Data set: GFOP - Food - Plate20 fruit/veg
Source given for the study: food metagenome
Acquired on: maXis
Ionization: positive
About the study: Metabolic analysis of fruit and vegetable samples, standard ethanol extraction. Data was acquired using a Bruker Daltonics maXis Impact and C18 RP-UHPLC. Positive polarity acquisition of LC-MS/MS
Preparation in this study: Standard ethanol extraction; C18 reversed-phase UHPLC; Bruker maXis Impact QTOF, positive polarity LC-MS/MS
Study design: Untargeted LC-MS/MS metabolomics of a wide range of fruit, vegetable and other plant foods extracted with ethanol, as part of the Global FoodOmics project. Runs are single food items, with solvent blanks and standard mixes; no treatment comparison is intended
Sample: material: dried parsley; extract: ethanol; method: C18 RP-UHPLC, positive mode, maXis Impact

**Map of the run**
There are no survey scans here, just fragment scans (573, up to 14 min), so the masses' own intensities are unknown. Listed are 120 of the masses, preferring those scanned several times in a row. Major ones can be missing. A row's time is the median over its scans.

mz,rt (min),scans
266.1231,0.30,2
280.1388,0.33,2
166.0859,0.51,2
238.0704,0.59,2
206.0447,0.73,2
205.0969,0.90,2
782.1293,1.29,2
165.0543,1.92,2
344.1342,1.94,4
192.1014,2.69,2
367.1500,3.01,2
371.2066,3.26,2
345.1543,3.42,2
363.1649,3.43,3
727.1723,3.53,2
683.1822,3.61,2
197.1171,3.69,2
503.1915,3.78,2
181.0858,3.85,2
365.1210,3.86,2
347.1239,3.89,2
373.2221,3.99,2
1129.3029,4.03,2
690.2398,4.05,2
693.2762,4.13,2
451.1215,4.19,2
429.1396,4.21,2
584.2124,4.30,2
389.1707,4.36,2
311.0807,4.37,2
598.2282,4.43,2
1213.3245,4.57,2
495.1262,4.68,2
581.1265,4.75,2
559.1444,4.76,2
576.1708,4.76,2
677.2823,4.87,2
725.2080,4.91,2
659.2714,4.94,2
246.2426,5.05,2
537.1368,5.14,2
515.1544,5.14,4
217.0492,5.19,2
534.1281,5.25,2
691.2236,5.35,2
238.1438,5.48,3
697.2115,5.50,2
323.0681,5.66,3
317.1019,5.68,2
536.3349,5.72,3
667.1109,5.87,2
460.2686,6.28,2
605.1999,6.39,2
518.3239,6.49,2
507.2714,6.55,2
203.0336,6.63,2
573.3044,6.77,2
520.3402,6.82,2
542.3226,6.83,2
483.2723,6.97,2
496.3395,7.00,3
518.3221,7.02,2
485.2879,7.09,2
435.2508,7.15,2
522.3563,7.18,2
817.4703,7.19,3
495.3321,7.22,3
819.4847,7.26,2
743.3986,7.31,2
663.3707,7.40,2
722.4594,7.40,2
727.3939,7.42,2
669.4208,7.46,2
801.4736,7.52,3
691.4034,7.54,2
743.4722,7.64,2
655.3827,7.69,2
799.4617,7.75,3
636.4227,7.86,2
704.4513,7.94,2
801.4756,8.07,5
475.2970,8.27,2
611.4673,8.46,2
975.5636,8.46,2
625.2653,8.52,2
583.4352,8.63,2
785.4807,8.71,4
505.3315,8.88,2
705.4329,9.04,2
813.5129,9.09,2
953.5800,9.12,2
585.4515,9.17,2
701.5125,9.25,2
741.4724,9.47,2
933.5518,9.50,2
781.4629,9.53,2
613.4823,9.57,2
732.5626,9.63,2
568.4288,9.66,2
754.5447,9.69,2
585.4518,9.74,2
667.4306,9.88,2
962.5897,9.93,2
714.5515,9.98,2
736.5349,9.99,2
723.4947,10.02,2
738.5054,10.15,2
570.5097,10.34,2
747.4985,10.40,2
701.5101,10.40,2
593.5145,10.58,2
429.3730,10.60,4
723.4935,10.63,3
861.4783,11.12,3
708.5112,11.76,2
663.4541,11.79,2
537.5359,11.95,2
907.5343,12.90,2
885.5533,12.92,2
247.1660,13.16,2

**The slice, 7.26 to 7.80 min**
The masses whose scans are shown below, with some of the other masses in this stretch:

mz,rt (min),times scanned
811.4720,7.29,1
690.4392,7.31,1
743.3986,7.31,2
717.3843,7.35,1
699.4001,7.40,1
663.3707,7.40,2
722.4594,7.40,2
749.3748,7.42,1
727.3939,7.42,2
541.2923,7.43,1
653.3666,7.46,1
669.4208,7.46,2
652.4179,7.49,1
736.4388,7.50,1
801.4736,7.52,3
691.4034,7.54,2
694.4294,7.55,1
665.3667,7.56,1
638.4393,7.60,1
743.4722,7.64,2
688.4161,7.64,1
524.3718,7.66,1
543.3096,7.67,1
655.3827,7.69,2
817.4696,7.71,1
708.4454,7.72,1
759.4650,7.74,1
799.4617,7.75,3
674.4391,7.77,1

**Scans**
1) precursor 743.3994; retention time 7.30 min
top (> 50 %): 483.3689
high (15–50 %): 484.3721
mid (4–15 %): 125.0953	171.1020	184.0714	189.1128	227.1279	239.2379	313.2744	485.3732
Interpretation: A weak lead: PI 25:1;O2, C34H63O15P, [M+H]+. (p = 0.67).
Assigned peaks: 125.0953 C8H13O+; 171.1020 C9H15O3+; 189.1128 C9H17O4+; 227.1279 C12H19O4+; 313.2744 C19H37O3+; 483.3689 C28H51O6+

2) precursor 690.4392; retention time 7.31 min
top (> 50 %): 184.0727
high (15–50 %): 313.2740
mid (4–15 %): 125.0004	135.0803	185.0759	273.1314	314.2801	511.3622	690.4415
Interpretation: A weak lead: PS 29:2, C35H64NO10P, [M+H]+. (p = 0.52).
Assigned peaks: 125.0004 C2H6O4P+; 135.0803 C9H11O+; 184.0727 C5H15NO4P+; 273.1314 C13H21O6+; 313.2740 C19H37O3+; 511.3622 C29H51O7+ (C6H14NO3P lost)

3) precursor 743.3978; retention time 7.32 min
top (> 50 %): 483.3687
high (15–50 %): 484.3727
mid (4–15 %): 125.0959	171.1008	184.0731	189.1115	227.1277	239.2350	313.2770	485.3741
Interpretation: A weak lead: PI 25:1;O2, C34H63O15P, [M+H]+. (p = 0.67).
Assigned peaks: 125.0959 C8H13O+; 171.1008 C9H15O3+; 189.1115 C9H17O4+; 227.1277 C12H19O4+; 239.2350 C16H31O+; 483.3687 C28H51O6+

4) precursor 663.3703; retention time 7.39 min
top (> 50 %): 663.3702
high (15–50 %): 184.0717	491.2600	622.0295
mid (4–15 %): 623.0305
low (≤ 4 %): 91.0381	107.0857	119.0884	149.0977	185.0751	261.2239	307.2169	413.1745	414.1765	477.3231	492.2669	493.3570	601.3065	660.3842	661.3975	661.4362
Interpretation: Low-mass fragments fit 107.0857 C8H11+, 91.0381 C3H7O3+.

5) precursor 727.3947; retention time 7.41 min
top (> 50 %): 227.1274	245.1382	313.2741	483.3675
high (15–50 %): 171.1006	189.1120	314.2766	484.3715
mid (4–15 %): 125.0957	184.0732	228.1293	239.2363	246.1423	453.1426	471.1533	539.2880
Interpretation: A weak lead: SQDG 25:1;O2, C34H62O14S, [M+H]+. (p = 0.53).
Assigned peaks: 125.0957 C8H13O+; 171.1006 C9H15O3+; 189.1120 C9H17O4+; 227.1274 C12H19O4+; 239.2363 C16H31O+; 245.1382 C12H21O5+; 313.2741 C19H37O3+; 453.1426 C18H29O11S+; 471.1533 C18H31O12S+; 483.3675 C28H51O6+; 539.2880 C25H47O10S+ (C9H16O4 lost)

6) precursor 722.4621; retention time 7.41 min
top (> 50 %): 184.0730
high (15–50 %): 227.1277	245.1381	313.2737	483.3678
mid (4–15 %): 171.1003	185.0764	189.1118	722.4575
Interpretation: Formula candidates: C43H64NO8+ 0.30.

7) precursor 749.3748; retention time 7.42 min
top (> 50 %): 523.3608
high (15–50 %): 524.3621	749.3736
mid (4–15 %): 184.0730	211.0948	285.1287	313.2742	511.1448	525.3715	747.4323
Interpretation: Comes out with scan 5, and together they fit one molecule, C34H62O14S, as [M+H]+ there and [M+Na]+ here. A weak lead: SQDG 25:1;O2, C34H62O14S, [M+Na]+. This ion alone may not settle the call. (p = 0.73).
Assigned peaks: 313.2742 C19H37O3+; 749.3736 C34H62NaO14S+ (precursor)

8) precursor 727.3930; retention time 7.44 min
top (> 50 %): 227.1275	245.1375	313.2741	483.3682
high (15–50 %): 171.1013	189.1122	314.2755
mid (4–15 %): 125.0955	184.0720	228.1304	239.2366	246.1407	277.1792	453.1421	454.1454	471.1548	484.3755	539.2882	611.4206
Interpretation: A weak lead: SQDG 25:1;O2, C34H62O14S, [M+H]+. (p = 0.53).
Assigned peaks: 125.0955 C8H13O+; 171.1013 C9H15O3+; 189.1122 C9H17O4+; 227.1275 C12H19O4+; 239.2366 C16H31O+; 245.1375 C12H21O5+; 277.1792 C17H25O3+; 313.2741 C19H37O3+; 453.1421 C18H29O11S+; 471.1548 C18H31O12S+; 483.3682 C28H51O6+; 539.2882 C25H47O10S+ (C9H16O4 lost); 611.4206 C31H63O9S+ (C3O5 lost)

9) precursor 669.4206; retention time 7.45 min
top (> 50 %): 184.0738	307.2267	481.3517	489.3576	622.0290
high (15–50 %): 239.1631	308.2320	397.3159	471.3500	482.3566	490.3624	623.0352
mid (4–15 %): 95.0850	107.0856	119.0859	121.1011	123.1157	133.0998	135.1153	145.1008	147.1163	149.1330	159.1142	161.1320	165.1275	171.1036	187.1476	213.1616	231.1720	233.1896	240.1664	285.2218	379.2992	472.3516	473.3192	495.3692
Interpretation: Precursor loses C6H12O6 to 489.3576. Low-mass fragments fit 165.1275 C11H17O+, 161.1320 C12H17+, 149.1330 C11H17+, 147.1163 C11H15+, 145.1008 C11H13+, 123.1157 C9H15+, 121.1011 C9H13+, 119.0859 C9H11+, 107.0856 C8H11+, 95.0850 C7H11+.

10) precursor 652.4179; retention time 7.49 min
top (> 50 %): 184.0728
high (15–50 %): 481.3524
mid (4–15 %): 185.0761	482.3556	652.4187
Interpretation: Likely formula C32H62NO10P ([M+H]+, ion C32H63NO10P+). (p = 0.70). Class: Glycerophospholipids.
Assigned peaks: 184.0728 C5H15NO4P+; 481.3524 C28H49O6+; 652.4187 C32H63NO10P+ (precursor)

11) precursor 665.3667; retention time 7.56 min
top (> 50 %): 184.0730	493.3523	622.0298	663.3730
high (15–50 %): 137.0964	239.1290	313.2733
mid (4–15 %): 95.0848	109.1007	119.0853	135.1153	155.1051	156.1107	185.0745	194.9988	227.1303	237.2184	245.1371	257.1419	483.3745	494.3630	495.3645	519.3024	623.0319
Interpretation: Low-mass fragments fit 137.0964 C9H13O+, 119.0853 C9H11+, 109.1007 C8H13+, 95.0848 C7H11+.

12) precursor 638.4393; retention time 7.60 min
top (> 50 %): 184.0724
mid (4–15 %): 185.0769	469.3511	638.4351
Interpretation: A weak lead: PC O-24:1;O2, C32H64NO9P, [M+H]+. (p = 0.72).
Assigned peaks: 184.0724 C5H15NO4P+; 469.3511 C27H49O6+; 638.4351 C32H65NO9P+ (precursor)

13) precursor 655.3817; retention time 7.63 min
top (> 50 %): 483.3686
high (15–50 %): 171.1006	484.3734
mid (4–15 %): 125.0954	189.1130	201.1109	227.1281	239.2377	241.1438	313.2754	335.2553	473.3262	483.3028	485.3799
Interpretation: Ion formula probably C31H60O12P+.
Assigned peaks: 125.0954 C8H13O+; 171.1006 C9H15O3+; 201.1109 C10H17O4+; 227.1281 C12H19O4+; 239.2377 C16H31O+; 241.1438 C13H21O4+; 473.3262 C29H45O5+; 483.3686 C28H51O6+ (C3H9O6P lost); 485.3799 C28H53O6+ (C3H7O6P lost)

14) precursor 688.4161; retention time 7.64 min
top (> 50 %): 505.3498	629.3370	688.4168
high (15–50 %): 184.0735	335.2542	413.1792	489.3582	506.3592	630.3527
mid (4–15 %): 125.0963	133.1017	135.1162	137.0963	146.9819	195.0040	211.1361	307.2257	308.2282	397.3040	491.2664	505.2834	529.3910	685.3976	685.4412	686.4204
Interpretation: A weak lead: PC 25:1;O2, C33H64NO10P, [M+Na]+. (p = 0.70).
Assigned peaks: 125.0963 C8H13O+; 133.1017 C10H13+; 135.1162 C10H15+; 137.0963 C9H13O+; 146.9819 C2H5NaO4P+; 211.1361 C15H17N+•; 307.2257 C19H31O3+; 335.2542 C19H36NaO3+; 489.3582 C30H49O5+; 688.4168 C33H64NNaO10P+ (precursor)

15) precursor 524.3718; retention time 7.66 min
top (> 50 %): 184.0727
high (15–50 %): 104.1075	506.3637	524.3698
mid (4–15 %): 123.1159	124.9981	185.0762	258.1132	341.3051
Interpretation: Fragments are those of a lysophosphatidylcholine. Mass fits LPC 18:0, C26H54NO7P, as [M+H]+.
Assigned peaks: 104.1075 C5H14NO+; 123.1159 C9H15+; 184.0727 C5H15NO4P+; 341.3051 C21H41O3+ (C5H14NO4P lost); 524.3698 C26H55NO7P+ (precursor)

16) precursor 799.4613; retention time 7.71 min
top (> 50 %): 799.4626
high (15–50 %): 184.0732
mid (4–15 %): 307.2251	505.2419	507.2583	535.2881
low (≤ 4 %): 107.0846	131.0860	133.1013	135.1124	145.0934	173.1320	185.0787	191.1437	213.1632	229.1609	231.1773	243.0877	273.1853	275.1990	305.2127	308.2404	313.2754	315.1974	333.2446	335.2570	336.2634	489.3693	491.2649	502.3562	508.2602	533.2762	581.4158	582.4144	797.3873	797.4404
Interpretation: Low-mass fragments fit 173.1320 C13H17+, 135.1124 C5H15N2O2+, 133.1013 C10H13+, 131.0860 C10H11+, 107.0846 C8H11+.

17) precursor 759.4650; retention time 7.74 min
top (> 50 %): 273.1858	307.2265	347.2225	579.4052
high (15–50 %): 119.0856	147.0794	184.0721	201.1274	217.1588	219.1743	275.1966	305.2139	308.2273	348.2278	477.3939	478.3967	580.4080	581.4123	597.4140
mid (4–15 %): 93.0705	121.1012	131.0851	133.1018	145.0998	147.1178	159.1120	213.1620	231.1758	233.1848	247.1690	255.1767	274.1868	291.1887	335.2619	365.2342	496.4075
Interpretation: Precursor loses C6H10O5 to 597.4140. Low-mass fragments fit 133.1018 C10H13+, 131.0851 C10H11+, 121.1012 C9H13+, 119.0856 C9H11+, 93.0705 C7H9+.

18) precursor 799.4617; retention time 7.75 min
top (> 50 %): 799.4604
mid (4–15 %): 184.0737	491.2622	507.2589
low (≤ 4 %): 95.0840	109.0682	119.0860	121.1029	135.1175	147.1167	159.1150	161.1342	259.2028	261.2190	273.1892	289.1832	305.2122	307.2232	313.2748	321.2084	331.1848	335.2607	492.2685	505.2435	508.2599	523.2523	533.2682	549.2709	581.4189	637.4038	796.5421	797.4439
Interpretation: Low-mass fragments fit 147.1167 C11H15+, 119.0860 C9H11+.

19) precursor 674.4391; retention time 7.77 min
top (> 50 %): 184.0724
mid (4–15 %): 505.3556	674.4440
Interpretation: Likely the lipid PS O-29:3 (C35H64NO9P, [M+H]+). This scan alone may not settle the call. (p = 0.79).
Assigned peaks: 184.0724 C5H15NO4P+; 674.4440 C35H65NO9P+ (precursor)

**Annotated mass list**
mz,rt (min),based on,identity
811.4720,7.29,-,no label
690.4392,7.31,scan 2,"tentatively PS 29:2, C35H64NO10P [M+H]+"
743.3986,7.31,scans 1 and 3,"tentatively PI 25:1;O2, C34H63O15P [M+H]+"
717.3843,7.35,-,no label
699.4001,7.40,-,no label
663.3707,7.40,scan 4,no label
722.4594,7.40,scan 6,no label
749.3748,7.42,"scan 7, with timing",probably [M+Na]+ of the molecule that gives 727.3939 (tentatively SQDG 25:1;O2)
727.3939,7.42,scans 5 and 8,"tentatively SQDG 25:1;O2, C34H62O14S [M+H]+"
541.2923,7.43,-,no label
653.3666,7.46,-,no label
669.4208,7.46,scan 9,no label
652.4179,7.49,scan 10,probably C32H62NO10P [M+H]+
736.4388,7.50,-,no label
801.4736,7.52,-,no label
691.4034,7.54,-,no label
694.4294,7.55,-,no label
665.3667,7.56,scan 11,no label
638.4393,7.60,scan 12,"tentatively PC O-24:1;O2, C32H64NO9P [M+H]+"
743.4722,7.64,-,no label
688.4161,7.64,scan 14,"tentatively PC 25:1;O2, C33H64NO10P [M+Na]+"
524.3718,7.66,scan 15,"LPC 18:0, C26H54NO7P [M+H]+"
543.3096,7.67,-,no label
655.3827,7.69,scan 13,tentatively C31H60O12P+
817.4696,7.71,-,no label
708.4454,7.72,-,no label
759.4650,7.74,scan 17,no label
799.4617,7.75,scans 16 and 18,no label
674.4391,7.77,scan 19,"likely PS O-29:3, C35H64NO9P [M+H]+"

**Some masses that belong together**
- At 7.42 min, 2 masses probably come from one molecule, tentatively SQDG 25:1;O2 (C34H62O14S): 727.3939 [M+H]+ and 749.3748 [M+Na]+.